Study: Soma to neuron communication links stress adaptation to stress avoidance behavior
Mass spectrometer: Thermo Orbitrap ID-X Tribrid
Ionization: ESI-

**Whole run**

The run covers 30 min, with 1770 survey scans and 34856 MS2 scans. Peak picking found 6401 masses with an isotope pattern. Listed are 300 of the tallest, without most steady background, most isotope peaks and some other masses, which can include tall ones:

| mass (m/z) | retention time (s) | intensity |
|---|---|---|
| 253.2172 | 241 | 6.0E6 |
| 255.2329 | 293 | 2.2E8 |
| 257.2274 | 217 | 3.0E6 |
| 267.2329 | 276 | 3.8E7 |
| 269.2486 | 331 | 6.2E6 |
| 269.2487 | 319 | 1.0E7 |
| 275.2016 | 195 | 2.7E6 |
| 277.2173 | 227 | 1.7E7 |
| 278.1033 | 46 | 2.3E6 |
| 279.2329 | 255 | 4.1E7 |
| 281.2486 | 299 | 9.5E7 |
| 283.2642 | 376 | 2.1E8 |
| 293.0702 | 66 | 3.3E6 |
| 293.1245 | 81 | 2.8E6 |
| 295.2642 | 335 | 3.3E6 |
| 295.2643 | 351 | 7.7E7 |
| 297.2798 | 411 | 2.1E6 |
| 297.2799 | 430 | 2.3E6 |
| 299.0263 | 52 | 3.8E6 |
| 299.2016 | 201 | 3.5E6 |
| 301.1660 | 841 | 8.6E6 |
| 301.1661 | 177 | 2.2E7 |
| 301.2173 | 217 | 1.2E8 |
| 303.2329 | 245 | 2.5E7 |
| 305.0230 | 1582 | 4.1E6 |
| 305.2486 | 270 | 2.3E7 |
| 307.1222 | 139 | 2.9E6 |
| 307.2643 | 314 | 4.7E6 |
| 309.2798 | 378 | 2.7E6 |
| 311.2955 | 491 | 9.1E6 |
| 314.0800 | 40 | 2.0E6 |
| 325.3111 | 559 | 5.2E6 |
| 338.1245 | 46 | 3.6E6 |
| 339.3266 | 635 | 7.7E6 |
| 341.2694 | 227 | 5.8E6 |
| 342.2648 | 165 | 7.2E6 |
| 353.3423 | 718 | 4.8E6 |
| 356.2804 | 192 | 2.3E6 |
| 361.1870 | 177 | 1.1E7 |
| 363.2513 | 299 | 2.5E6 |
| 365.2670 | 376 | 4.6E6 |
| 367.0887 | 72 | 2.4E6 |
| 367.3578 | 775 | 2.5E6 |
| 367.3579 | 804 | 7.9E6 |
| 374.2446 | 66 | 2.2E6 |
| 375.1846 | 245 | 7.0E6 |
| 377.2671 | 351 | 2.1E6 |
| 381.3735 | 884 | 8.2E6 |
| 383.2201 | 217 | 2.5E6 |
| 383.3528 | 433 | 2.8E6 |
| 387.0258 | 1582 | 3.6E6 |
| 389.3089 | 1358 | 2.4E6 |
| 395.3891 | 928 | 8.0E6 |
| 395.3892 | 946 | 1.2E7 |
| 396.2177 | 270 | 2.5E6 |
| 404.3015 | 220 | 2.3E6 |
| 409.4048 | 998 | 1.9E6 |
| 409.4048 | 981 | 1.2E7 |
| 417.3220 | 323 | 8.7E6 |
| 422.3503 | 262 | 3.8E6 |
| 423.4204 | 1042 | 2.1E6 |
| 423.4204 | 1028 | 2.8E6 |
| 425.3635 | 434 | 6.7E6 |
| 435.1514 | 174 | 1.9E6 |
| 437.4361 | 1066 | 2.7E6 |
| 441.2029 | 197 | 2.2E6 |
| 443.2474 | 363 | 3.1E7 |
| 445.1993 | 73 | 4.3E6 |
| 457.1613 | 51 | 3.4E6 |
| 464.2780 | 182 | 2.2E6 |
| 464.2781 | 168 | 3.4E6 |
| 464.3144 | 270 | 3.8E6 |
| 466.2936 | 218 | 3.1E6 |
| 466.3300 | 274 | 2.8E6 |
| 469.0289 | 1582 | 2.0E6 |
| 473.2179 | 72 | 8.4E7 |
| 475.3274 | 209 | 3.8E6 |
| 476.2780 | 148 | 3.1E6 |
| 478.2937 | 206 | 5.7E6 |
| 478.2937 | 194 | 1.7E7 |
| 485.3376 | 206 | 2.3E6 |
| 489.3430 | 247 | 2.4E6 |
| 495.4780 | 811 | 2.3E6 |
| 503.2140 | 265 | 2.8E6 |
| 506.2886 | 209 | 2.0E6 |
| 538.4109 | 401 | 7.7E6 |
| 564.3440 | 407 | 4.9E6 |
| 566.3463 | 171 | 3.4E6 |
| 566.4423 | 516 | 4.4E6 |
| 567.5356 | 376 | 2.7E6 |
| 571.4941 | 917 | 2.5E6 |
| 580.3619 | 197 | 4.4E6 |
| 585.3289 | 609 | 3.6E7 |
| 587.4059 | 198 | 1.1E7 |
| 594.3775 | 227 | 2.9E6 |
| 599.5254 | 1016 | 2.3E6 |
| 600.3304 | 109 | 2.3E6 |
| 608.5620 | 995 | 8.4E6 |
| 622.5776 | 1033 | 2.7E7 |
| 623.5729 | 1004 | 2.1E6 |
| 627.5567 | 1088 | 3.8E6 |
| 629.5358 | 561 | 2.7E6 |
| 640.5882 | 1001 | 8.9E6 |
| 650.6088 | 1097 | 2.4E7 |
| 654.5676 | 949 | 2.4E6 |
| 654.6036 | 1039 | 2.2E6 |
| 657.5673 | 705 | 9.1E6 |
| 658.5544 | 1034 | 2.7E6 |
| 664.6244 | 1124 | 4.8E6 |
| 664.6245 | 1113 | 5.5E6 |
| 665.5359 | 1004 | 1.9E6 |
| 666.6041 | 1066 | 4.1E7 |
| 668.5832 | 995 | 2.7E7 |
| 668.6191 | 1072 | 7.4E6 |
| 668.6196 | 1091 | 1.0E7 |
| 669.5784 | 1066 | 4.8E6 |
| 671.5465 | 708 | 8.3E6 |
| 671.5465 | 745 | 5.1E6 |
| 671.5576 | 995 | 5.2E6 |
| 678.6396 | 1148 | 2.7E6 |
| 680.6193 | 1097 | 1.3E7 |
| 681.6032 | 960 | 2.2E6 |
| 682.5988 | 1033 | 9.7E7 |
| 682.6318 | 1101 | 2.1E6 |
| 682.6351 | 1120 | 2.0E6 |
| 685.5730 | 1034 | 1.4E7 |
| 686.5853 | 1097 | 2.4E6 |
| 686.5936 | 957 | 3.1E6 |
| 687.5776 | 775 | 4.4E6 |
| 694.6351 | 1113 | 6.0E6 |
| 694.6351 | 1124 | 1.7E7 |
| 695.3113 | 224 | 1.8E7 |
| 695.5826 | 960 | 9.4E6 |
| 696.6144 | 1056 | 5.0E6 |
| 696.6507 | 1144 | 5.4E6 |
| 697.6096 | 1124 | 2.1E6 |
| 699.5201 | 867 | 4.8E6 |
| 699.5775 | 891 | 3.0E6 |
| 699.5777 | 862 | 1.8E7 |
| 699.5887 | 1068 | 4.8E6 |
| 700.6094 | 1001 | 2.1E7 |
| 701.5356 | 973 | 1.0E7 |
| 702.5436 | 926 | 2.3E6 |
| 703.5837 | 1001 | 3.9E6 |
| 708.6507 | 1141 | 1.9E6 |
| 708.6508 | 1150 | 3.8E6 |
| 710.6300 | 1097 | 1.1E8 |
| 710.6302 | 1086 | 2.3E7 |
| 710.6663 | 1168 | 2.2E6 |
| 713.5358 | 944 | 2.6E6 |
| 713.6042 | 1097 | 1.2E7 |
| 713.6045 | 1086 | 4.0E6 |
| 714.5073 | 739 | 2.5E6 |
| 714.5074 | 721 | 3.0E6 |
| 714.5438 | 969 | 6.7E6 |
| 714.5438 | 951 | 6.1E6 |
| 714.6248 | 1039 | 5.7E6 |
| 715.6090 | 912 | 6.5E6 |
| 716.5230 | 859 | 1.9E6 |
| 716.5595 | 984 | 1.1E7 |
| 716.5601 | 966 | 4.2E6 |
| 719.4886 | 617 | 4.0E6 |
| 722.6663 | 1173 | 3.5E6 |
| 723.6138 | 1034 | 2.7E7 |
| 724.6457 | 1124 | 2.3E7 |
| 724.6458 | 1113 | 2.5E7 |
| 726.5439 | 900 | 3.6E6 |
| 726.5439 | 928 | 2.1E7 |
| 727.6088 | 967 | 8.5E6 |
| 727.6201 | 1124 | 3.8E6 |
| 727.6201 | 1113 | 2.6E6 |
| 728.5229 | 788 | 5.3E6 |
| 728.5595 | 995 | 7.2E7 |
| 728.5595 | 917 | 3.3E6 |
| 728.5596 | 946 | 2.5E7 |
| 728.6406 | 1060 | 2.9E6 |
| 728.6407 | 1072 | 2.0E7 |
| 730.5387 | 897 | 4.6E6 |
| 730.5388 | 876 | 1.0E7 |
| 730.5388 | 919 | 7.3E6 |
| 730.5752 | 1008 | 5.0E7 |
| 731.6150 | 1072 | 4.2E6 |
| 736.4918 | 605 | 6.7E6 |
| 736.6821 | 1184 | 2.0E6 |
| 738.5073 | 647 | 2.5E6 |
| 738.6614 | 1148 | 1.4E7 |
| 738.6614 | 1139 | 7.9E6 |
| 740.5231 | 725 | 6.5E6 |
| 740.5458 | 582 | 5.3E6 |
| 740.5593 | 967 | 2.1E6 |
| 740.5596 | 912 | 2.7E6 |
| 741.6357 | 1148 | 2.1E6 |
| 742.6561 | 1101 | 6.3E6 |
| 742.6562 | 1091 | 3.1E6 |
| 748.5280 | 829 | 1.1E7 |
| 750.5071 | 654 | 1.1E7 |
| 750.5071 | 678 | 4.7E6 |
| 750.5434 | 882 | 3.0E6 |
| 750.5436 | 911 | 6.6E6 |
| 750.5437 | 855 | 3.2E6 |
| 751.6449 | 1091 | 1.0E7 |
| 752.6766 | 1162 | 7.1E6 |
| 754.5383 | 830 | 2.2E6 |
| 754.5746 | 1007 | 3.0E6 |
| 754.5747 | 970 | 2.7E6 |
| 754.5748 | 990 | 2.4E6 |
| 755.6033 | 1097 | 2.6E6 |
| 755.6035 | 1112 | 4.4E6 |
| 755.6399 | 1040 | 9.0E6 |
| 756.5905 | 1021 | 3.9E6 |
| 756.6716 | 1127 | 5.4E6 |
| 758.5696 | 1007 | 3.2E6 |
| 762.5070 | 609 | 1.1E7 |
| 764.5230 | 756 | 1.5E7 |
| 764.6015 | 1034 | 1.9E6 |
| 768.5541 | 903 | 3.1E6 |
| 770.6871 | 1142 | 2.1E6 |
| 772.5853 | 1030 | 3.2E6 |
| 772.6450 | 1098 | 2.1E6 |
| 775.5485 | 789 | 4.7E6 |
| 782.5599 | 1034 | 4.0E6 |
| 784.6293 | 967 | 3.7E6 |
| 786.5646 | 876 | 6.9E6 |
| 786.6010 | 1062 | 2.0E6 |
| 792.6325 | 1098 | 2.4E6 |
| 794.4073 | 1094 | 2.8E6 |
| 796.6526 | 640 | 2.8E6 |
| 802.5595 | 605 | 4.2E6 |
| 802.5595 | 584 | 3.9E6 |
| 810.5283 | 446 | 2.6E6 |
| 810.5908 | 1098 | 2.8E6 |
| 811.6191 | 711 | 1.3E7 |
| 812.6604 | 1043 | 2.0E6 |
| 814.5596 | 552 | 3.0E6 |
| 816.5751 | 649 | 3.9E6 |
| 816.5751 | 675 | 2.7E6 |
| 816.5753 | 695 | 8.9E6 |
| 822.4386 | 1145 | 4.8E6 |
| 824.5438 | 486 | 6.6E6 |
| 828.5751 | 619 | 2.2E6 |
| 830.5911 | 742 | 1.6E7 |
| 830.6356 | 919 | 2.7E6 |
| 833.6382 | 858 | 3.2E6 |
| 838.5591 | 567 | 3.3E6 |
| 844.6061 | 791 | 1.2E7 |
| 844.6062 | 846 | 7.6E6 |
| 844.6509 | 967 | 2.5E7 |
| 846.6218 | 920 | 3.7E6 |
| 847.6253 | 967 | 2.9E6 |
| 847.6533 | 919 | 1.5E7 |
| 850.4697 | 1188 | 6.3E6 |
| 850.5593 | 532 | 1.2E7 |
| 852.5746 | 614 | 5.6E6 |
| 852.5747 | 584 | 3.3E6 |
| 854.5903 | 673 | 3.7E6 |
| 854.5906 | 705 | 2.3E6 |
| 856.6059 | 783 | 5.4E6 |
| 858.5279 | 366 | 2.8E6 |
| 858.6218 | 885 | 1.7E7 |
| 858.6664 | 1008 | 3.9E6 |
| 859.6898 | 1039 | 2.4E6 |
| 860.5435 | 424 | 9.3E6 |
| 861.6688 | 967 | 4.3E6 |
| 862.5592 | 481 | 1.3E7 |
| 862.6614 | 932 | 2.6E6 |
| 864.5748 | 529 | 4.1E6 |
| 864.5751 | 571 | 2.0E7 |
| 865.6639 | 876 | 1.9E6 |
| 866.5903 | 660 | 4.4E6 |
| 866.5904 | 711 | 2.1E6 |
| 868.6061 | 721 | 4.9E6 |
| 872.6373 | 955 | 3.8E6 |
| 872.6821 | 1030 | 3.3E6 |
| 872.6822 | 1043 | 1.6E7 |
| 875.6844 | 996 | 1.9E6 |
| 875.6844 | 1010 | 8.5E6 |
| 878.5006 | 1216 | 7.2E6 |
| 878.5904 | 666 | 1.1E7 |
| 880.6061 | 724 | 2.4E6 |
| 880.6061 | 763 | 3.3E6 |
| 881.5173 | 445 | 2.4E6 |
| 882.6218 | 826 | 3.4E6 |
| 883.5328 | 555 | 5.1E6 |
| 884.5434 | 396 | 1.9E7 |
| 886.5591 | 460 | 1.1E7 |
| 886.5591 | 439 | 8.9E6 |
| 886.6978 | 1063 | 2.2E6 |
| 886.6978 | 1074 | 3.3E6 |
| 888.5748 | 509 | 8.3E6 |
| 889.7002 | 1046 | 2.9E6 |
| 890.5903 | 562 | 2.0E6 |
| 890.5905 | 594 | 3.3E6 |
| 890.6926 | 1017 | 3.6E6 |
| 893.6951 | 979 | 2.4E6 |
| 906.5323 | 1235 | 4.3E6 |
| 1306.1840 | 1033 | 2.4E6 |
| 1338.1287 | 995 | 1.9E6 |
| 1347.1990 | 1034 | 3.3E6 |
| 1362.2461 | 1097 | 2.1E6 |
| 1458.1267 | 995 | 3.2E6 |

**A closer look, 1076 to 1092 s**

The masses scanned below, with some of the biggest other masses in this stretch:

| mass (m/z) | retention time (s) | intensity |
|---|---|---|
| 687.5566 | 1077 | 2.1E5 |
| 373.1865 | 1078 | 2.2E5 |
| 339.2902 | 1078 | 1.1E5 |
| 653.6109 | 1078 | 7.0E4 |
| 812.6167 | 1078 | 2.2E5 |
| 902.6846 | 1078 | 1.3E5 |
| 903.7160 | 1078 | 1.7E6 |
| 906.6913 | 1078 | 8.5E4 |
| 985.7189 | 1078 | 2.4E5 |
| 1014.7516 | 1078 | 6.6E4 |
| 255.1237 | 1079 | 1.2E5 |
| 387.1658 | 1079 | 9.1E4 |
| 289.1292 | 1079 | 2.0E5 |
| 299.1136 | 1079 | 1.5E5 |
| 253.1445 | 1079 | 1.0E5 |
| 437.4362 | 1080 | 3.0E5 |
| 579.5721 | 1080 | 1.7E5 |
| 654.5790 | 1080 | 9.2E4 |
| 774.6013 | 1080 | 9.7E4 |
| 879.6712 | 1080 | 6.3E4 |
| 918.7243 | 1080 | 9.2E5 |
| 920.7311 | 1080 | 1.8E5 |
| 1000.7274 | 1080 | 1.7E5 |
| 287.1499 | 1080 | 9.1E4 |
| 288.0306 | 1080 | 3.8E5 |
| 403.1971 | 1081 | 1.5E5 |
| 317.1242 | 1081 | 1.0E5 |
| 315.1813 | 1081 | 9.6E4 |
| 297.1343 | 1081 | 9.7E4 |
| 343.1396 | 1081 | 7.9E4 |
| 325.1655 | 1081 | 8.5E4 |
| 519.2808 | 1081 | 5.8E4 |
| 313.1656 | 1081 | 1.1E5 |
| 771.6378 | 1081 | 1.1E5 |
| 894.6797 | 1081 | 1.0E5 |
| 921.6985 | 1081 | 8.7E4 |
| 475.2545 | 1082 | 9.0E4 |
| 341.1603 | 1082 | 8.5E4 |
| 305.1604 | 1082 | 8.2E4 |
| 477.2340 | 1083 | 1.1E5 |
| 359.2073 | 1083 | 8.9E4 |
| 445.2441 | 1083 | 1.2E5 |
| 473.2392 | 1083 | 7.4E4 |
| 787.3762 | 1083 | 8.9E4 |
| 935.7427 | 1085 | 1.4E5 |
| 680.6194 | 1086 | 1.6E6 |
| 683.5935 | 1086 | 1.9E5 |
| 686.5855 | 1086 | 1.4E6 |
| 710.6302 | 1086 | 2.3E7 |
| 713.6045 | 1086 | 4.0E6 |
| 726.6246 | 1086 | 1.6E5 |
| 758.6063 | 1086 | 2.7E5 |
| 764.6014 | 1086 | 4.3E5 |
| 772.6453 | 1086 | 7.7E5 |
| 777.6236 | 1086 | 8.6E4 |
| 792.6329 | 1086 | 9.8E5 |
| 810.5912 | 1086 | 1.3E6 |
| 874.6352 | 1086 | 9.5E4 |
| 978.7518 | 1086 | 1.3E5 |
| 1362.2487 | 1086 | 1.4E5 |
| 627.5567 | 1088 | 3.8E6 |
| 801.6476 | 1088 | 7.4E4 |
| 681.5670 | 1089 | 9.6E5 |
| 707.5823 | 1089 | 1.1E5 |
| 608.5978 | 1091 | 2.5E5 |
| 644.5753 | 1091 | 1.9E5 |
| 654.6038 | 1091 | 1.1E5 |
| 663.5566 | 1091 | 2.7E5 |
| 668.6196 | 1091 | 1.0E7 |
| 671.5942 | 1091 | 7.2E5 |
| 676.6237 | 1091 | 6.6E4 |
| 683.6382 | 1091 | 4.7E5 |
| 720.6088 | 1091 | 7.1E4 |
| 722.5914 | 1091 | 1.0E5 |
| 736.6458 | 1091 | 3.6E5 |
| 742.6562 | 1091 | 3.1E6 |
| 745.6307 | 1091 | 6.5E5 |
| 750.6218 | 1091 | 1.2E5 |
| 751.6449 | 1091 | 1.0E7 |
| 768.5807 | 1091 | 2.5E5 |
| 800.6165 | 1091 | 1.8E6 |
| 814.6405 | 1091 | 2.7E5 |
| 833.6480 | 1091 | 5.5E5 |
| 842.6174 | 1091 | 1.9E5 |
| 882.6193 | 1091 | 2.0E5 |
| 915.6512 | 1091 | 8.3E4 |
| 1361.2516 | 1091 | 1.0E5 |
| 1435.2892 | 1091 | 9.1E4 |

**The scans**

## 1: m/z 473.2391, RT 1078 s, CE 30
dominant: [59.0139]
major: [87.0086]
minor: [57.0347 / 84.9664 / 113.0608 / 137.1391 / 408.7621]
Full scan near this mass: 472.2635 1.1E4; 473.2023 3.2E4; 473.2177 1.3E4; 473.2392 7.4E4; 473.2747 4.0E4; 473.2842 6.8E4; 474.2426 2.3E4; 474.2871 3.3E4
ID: Formula candidates: C23H37O10-, score 0.81. Assuming C23H37O10-: assigned ions: 113.0608 C6H9O2-, 87.0086 C3H3O3-, 59.0139 C2H3O2-, 57.0347 C3H5O-. The spectrum may be mixed.

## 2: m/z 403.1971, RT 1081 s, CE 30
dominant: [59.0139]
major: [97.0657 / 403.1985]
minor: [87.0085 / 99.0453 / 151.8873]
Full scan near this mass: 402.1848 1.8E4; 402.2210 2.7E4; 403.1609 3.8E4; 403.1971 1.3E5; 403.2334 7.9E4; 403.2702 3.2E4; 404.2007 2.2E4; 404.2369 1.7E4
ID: Ion formula probably C19H31O9-. Confidence 0.89. The spectrum may be mixed.
Fragment ions: 403.1985: precursor; 99.0453: C5H7O2-; 97.0657: C6H9O-; 87.0085: C3H3O3-; 59.0139: C2H3O2-

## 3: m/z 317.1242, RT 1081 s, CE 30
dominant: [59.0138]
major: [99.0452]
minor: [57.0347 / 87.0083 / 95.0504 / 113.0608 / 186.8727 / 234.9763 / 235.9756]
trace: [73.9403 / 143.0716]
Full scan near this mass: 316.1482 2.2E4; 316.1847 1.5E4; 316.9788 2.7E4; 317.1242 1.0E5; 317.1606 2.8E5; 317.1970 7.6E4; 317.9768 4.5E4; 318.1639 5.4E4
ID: Ion formula C14H21O8-; adduct and structure open. This scan alone may not settle the call. Confidence 0.93. The spectrum may be mixed.
Fragment ions: 143.0716: C7H11O3-; 113.0608: C6H9O2-; 99.0452: C5H7O2-; 95.0504: C6H7O-; 87.0083: C3H3O3-; 59.0138: C2H3O2-; 57.0347: C3H5O-

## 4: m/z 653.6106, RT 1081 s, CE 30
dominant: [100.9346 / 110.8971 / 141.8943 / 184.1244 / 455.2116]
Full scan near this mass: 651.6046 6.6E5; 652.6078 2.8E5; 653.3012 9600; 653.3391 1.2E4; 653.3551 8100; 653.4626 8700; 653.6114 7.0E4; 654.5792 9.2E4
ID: Ion formula probably C40H79N2O4-. The selected precursor is its M+2 isotope peak.

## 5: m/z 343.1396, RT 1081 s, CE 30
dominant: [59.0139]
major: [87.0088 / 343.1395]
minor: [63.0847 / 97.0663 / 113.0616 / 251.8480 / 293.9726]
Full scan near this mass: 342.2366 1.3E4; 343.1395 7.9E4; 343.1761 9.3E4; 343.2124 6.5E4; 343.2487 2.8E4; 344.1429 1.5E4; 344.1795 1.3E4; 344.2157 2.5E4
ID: Ion formula C16H23O8-; adduct and structure open. This scan alone may not settle the call. Confidence 0.94. The spectrum may be mixed.
Fragment ions: 343.1395: precursor; 113.0616: C6H9O2-; 97.0663: C6H9O-; 87.0088: C3H3O3-; 59.0139: C2H3O2-

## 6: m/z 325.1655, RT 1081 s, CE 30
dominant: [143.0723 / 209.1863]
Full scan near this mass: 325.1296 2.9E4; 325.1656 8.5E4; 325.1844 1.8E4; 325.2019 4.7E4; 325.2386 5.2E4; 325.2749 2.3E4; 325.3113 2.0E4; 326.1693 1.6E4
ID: Ion formula probably C17H25O6-. This ion alone may not settle the call. The spectrum may be mixed.

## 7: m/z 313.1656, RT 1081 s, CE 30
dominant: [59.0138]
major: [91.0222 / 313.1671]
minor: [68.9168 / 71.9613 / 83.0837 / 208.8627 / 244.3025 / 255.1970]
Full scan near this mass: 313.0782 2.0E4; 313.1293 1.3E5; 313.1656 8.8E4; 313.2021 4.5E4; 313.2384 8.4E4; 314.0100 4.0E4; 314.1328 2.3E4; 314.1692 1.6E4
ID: Ion formula probably C16H25O6-. This scan alone may not settle the call. The spectrum may be mixed.

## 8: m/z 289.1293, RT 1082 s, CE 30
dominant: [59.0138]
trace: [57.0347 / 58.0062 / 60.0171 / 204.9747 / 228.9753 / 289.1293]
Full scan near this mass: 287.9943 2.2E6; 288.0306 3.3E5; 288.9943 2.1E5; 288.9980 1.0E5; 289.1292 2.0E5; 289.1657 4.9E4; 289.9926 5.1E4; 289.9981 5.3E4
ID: Ion formula probably C13H21O7-. This scan alone may not settle the call. Confidence 0.79. The spectrum may be mixed.
Fragment ions: 289.1293: precursor; 59.0138: C2H3O2-; 57.0347: C3H5O-

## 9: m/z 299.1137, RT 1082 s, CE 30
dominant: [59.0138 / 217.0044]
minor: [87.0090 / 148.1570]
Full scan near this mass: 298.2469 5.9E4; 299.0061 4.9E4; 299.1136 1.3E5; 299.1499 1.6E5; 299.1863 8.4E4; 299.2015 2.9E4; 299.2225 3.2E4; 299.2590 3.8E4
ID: Ion formula probably C14H19O7-. This scan alone may not settle the call. Confidence 0.83. The spectrum may be mixed.
Fragment ions: 87.0090: C3H3O3-; 59.0138: C2H3O2-

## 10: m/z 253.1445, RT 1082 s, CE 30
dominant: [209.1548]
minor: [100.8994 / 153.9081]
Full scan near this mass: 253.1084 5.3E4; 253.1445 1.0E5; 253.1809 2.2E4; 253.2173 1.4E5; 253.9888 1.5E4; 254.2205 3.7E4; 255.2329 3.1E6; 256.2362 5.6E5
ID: Ion C14H21O4-, likely [M-H]- of C14H22O4; structure open. Confidence 0.79. The spectrum may be mixed.
Fragment ions: 209.1548: C13H21O2-
Chance of each structure for C14H22O4 [M-H]-: C=C1C(=O)OC(CCCCCCCC)C1C(=O)O 0.26; 4-methyl-2-octyl-5-oxo-2H-furan-3-carboxylic acid, CCCCCCCCC1OC(=O)C(C)=C1C(=O)O 0.03; not listed 0.71

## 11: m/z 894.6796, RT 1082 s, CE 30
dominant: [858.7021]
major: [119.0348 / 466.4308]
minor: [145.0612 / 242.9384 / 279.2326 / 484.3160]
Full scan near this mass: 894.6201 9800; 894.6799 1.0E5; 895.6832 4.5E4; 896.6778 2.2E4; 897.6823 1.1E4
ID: Neutral losses: HCl to 858.7021.

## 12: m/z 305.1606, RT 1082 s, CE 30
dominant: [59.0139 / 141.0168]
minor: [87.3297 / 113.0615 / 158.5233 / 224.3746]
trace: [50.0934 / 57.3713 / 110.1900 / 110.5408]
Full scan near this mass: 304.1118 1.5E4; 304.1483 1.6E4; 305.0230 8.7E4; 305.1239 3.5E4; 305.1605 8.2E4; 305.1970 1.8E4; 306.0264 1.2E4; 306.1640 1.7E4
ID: Ion formula probably C14H25O7-. This scan alone may not settle the call. Some main peaks are unassigned, so the spectrum may be mixed. The spectrum may be mixed.

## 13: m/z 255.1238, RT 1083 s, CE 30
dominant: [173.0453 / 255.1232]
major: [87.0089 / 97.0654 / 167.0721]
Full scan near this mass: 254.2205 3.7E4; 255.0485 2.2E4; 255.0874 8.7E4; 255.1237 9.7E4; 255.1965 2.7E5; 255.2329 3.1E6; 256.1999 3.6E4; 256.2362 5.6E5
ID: Ion formula probably C13H19O5-. Confidence 0.90. The spectrum may be mixed.
Fragment ions: 255.1232: precursor; 173.0453: C7H9O5-; 167.0721: C9H11O3-; 97.0654: C6H9O-; 87.0089: C3H3O3-

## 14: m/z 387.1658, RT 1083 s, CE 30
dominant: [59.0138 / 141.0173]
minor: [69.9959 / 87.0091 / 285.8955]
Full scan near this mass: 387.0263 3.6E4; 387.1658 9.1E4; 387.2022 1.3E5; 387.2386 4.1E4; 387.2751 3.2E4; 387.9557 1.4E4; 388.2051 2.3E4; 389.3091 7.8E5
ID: Ion formula probably C18H27O9-. The spectrum may be mixed.

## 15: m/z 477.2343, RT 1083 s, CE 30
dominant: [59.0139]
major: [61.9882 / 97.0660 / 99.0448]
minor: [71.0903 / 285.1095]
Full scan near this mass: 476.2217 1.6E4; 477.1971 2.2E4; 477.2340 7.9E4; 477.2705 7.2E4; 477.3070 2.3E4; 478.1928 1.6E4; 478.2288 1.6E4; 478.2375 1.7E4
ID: Ion formula probably C22H37O11-. Confidence 0.54. The spectrum may be mixed.
Fragment ions: 99.0448: C5H7O2-; 97.0660: C6H9O-; 59.0139: C2H3O2-

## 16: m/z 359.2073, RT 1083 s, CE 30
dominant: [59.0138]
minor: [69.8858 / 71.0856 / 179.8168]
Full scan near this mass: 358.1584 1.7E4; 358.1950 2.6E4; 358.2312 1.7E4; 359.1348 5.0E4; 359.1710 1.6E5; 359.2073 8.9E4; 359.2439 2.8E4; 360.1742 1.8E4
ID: Ion formula probably C18H31O7-. Confidence 0.82. The spectrum may be mixed.
Fragment ions: 59.0138: C2H3O2-

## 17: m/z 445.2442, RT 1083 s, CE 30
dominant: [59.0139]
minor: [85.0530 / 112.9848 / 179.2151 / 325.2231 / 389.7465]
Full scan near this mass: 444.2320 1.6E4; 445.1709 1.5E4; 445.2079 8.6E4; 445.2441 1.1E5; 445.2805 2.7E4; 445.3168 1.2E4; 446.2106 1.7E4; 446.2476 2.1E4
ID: Ion formula probably C22H37O9-. This scan alone may not settle the call. Confidence 0.74. The spectrum may be mixed.
Fragment ions: 325.2231: C15H33O7-; 59.0139: C2H3O2-

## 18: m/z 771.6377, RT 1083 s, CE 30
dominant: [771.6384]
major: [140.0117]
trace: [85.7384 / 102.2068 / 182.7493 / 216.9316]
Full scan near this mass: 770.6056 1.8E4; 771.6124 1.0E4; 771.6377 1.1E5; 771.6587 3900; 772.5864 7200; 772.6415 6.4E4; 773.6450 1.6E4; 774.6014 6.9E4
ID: Ion C44H88N2O6P-, likely [M-H]- of C44H89N2O6P; structure open. This scan alone may not settle the call. Confidence 0.76.
Fragment ions: 771.6384: precursor; 140.0117: C2H7NO4P-

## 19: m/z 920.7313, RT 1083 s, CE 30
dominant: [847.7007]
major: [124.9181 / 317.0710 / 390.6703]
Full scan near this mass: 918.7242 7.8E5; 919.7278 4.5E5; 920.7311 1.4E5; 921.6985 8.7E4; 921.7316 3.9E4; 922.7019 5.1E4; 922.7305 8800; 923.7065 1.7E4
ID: Ion formula probably C51H100NO12-. The selected precursor is its M+2 isotope peak.

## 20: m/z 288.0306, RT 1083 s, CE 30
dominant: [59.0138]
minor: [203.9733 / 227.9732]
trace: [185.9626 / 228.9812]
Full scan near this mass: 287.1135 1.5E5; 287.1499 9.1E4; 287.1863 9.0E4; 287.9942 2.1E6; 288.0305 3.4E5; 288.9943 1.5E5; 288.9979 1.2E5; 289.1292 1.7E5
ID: Formula candidates: C7H15NO7PS-, score 0.17. The spectrum may be mixed.

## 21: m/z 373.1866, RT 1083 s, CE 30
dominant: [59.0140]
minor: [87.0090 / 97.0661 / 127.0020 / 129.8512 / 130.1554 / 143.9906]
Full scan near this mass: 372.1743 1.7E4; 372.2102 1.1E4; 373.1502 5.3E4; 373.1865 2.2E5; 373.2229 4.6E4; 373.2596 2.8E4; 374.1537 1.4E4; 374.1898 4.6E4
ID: Ion formula probably C18H29O8-. Confidence 0.67.
Fragment ions: 97.0661: C6H9O-; 87.0090: C3H3O3-; 59.0140: C2H3O2-

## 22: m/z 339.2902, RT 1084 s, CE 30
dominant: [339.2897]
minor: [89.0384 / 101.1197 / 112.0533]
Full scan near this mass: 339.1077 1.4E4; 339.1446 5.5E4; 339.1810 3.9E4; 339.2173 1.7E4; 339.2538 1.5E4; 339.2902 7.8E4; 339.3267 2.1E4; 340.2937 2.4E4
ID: Ion formula probably C21H39O3-. This scan alone may not settle the call. The spectrum may be mixed.

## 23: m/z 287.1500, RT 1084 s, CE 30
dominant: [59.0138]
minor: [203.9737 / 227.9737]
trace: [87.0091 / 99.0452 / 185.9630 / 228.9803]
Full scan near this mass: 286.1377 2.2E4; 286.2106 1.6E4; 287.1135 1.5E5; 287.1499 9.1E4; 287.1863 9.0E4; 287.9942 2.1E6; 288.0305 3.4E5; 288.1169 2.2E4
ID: Ion formula probably C14H23O6-. Confidence 0.57. The spectrum may be mixed.
Fragment ions: 59.0138: C2H3O2-

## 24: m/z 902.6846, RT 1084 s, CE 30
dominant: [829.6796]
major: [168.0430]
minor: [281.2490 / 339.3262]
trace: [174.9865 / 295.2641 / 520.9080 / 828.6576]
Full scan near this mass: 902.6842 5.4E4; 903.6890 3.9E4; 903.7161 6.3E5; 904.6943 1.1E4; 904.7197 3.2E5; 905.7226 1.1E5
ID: Ion formula C50H97NO10P-; adduct and structure open.

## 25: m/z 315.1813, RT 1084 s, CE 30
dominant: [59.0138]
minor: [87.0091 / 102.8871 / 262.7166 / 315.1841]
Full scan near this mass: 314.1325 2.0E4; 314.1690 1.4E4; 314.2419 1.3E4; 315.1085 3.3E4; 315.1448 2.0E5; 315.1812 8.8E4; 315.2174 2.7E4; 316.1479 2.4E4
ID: Ion formula probably C16H27O6-. Confidence 0.90. The spectrum may be mixed.
Fragment ions: 315.1841: precursor; 87.0091: C3H3O3-; 59.0138: C2H3O2-

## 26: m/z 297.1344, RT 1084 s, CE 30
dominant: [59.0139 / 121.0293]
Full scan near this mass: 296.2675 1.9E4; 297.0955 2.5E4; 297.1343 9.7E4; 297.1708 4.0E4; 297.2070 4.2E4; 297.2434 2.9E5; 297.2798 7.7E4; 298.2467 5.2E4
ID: Ion formula C15H21O6-; adduct and structure open. This scan alone may not settle the call. Confidence 0.95. The spectrum may be mixed.
Fragment ions: 121.0293: C7H5O2-; 59.0139: C2H3O2-

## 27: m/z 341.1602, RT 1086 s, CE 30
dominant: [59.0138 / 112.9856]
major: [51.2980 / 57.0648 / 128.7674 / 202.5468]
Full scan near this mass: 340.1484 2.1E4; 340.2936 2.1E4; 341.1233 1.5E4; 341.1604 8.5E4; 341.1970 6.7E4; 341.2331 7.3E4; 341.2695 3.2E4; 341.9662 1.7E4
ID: Ion formula probably C17H25O7-. Some main peaks are unassigned, so the spectrum may be mixed. The spectrum may be mixed.

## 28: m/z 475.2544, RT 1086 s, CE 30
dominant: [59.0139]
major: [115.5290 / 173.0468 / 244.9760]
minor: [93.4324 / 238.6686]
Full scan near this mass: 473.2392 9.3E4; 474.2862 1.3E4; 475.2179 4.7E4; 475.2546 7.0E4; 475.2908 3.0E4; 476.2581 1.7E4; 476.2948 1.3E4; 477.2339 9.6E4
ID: Ion formula probably C23H39O10-. Some main peaks are unassigned, so the spectrum may be mixed. The spectrum may be mixed.

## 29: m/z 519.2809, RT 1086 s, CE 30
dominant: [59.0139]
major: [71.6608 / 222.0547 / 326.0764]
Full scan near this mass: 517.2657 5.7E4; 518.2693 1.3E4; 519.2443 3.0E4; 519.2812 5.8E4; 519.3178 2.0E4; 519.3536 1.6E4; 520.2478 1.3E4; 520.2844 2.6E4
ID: Ion formula probably C25H43O11-. This ion alone may not settle the call. The spectrum may be mixed.

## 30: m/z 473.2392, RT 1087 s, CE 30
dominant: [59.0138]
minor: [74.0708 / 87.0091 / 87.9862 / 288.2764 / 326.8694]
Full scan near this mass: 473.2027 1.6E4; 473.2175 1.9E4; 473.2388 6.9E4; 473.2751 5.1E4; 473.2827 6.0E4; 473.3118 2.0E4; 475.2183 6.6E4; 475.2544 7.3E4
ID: Ion formula probably C23H37O10-. This ion alone may not settle the call. Confidence 0.62. The spectrum may be mixed.
Fragment ions: 87.0091: C3H3O3-; 59.0138: C2H3O2-

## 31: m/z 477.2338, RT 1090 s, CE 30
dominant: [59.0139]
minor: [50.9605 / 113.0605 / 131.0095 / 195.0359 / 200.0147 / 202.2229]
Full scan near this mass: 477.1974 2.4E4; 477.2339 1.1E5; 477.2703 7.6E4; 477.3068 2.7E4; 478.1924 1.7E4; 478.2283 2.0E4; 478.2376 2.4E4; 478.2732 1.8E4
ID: Ion formula probably C22H37O11-. This scan alone may not settle the call. Confidence 0.83. The spectrum may be mixed.
Fragment ions: 113.0605: C6H9O2-; 59.0139: C2H3O2-

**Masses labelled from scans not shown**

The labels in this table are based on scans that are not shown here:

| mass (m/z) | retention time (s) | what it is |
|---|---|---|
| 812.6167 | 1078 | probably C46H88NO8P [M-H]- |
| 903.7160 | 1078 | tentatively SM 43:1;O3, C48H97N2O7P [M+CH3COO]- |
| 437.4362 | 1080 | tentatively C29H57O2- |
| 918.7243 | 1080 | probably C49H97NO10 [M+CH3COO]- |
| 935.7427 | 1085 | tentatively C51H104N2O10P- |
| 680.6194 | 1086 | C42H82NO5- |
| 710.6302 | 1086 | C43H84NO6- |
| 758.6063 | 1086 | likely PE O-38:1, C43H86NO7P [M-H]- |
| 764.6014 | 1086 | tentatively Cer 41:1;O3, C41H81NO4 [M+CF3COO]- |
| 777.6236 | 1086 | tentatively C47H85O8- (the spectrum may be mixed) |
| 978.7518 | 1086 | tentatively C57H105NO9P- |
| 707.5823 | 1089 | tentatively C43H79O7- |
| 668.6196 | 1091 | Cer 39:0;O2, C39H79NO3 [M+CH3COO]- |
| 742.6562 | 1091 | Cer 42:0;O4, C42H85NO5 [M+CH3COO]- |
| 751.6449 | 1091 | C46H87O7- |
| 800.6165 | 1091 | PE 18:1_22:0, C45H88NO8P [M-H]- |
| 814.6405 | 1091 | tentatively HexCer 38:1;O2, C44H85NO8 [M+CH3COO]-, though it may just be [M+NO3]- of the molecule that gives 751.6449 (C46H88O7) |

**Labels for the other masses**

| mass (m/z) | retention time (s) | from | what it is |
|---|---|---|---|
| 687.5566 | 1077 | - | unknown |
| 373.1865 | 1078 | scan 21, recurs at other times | tentatively C18H29O8- (perhaps background, or a peak's tail) |
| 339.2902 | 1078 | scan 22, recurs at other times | tentatively C21H39O3- (the spectrum may be mixed) (perhaps background, or a peak's tail) |
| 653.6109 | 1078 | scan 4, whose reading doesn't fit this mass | unknown |
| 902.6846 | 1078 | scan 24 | probably C50H97NO10P- |
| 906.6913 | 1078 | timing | probably [M+NO3]- of the molecule that gives 903.7160 (tentatively SM 43:1;O3) |
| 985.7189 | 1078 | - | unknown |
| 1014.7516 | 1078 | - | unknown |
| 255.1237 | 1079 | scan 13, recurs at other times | tentatively C13H19O5- (the spectrum may be mixed) (perhaps background, or a peak's tail) |
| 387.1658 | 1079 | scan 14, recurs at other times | tentatively C18H27O9- (the spectrum may be mixed) (perhaps background, or a peak's tail) |
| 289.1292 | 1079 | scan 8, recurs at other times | tentatively C13H21O7- (the spectrum may be mixed) (perhaps background, or a peak's tail) |
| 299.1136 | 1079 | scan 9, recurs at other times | tentatively C14H19O7- (the spectrum may be mixed) (perhaps background, or a peak's tail) |
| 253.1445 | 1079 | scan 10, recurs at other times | probably C14H22O4 [M-H]- (the spectrum may be mixed) (perhaps background, or a peak's tail) |
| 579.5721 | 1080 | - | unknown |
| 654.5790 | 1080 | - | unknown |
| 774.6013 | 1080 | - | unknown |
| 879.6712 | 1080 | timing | probably [M+Cl]- of the molecule that gives 903.7160 (tentatively SM 43:1;O3) |
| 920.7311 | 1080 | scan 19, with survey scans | probably an isotope peak of 918.7243 |
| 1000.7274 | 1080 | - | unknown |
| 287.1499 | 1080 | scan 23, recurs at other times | tentatively C14H23O6- (the spectrum may be mixed) (perhaps background, or a peak's tail) |
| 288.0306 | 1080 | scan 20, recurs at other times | unknown (perhaps background, or a peak's tail) |
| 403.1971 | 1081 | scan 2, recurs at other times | tentatively C19H31O9- (the spectrum may be mixed) (perhaps background, or a peak's tail) |
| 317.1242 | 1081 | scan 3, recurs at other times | probably C14H21O8- (the spectrum may be mixed) (perhaps background, or a peak's tail) |
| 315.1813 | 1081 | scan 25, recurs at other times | tentatively C16H27O6- (the spectrum may be mixed) (perhaps background, or a peak's tail) |
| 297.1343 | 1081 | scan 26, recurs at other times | probably C15H21O6- (the spectrum may be mixed) (perhaps background, or a peak's tail) |
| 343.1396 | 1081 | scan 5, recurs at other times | probably C16H23O8- (the spectrum may be mixed) (perhaps background, or a peak's tail) |
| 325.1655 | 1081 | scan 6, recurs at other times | tentatively C17H25O6- (the spectrum may be mixed) (perhaps background, or a peak's tail) |
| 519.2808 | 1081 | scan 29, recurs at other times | tentatively C25H43O11- (the spectrum may be mixed) (perhaps background, or a peak's tail) |
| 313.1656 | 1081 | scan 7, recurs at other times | tentatively C16H25O6- (the spectrum may be mixed) (perhaps background, or a peak's tail) |
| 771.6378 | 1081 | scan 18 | probably C44H89N2O6P [M-H]- |
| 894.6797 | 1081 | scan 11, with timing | probably [M+Cl]- of the molecule that gives 918.7243 (C49H97NO10) |
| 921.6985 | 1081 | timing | probably [M+NO3]- of the molecule that gives 918.7243 (C49H97NO10) |
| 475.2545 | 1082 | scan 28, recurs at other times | tentatively C23H39O10- (the spectrum may be mixed) (perhaps background, or a peak's tail) |
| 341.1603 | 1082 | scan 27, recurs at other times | tentatively C17H25O7- (the spectrum may be mixed) (perhaps background, or a peak's tail) |
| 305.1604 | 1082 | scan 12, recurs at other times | tentatively C14H25O7- (the spectrum may be mixed) (perhaps background, or a peak's tail) |
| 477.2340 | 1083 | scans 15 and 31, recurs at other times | tentatively C22H37O11- (the spectrum may be mixed) (perhaps background, or a peak's tail) |
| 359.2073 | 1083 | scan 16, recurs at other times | tentatively C18H31O7- (the spectrum may be mixed) (perhaps background, or a peak's tail) |
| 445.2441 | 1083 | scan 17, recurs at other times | tentatively C22H37O9- (the spectrum may be mixed) (perhaps background, or a peak's tail) |
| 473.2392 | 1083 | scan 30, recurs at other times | tentatively C23H37O10- (the spectrum may be mixed) (perhaps background, or a peak's tail) |
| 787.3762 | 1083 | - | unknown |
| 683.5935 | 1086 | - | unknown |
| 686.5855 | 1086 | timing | probably [M+Cl]- of the molecule that gives 764.6014 (tentatively Cer 41:1;O3) |
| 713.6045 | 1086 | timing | probably [M+NO3]- of the molecule that gives 764.6014 (tentatively Cer 41:1;O3) |
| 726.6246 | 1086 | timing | probably [M+HCOO]- of the molecule that gives 680.6194 (C42H83NO5) |
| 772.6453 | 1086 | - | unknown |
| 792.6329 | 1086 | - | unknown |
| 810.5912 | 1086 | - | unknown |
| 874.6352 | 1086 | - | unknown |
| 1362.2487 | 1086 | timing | probably [2M-H]- of the molecule that gives 680.6194 (C42H83NO5) |
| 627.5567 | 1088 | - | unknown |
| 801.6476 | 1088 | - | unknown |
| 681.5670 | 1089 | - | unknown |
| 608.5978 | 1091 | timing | probably [M-H]- of the molecule that gives 668.6196 (Cer 39:0;O2) |
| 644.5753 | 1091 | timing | probably [M+Cl]- of the molecule that gives 668.6196 (Cer 39:0;O2) |
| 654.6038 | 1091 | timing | probably [M+HCOO]- of the molecule that gives 668.6196 (Cer 39:0;O2) |
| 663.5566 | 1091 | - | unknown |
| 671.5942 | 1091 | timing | probably [M+NO3]- of the molecule that gives 668.6196 (Cer 39:0;O2) |
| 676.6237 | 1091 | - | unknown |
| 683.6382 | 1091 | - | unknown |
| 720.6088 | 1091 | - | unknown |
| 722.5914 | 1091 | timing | probably [M+CF3COO]- of the molecule that gives 668.6196 (Cer 39:0;O2) |
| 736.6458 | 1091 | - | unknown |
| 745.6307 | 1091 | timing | probably [M+NO3]- of the molecule that gives 742.6562 (Cer 42:0;O4) |
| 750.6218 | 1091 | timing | probably [M-H+HCOONa]- of the molecule that gives 742.6562 (Cer 42:0;O4) |
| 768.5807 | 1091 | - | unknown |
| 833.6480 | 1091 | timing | probably [M-H+CH3COONa]- of the molecule that gives 751.6449 (C46H88O7) |
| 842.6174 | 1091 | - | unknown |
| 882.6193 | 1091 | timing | probably [M-H+CH3COONa]- of the molecule that gives 800.6165 (PE 18:1_22:0) |
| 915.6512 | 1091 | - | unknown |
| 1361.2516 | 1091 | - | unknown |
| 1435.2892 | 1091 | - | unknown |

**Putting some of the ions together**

- At 1078 s, 3 masses probably come from one molecule, tentatively SM 43:1;O3 (C48H97N2O7P): 903.7160 [M+CH3COO]-, 879.6712 [M+Cl]- and 906.6913 [M+NO3]-.
- At 1080 s, 3 masses probably come from one molecule, C49H97NO10: 918.7243 [M+CH3COO]-, 894.6797 [M+Cl]- and 921.6985 [M+NO3]-.
- At 1086 s, 3 masses probably come from one molecule, tentatively Cer 41:1;O3 (C41H81NO4): 764.6014 [M+CF3COO]-, 686.5855 [M+Cl]- and 713.6045 [M+NO3]-.
- At 1086 s, 3 masses probably come from one molecule, C42H83NO5: 680.6194 [M-H]-, 726.6246 [M+HCOO]- and 1362.2487 [2M-H]-.
- At 1091 s, 6 masses probably come from one molecule, Cer 39:0;O2 (C39H79NO3): 668.6196 [M+CH3COO]-, 608.5978 [M-H]-, 654.6038 [M+HCOO]-, 644.5753 [M+Cl]-, 671.5942 [M+NO3]- and 722.5914 [M+CF3COO]-.
- At 1091 s, 3 masses probably come from one molecule, Cer 42:0;O4 (C42H85NO5): 742.6562 [M+CH3COO]-, 745.6307 [M+NO3]- and 750.6218 [M-H+HCOONa]-.
- At 1091 s, 2 masses probably come from one molecule, PE 18:1_22:0 (C45H88NO8P): 800.6165 [M-H]- and 882.6193 [M-H+CH3COONa]-.
- At 1091 s, 2 masses probably come from one molecule, C46H88O7: 751.6449 [M-H]- and 833.6480 [M-H+CH3COONa]-.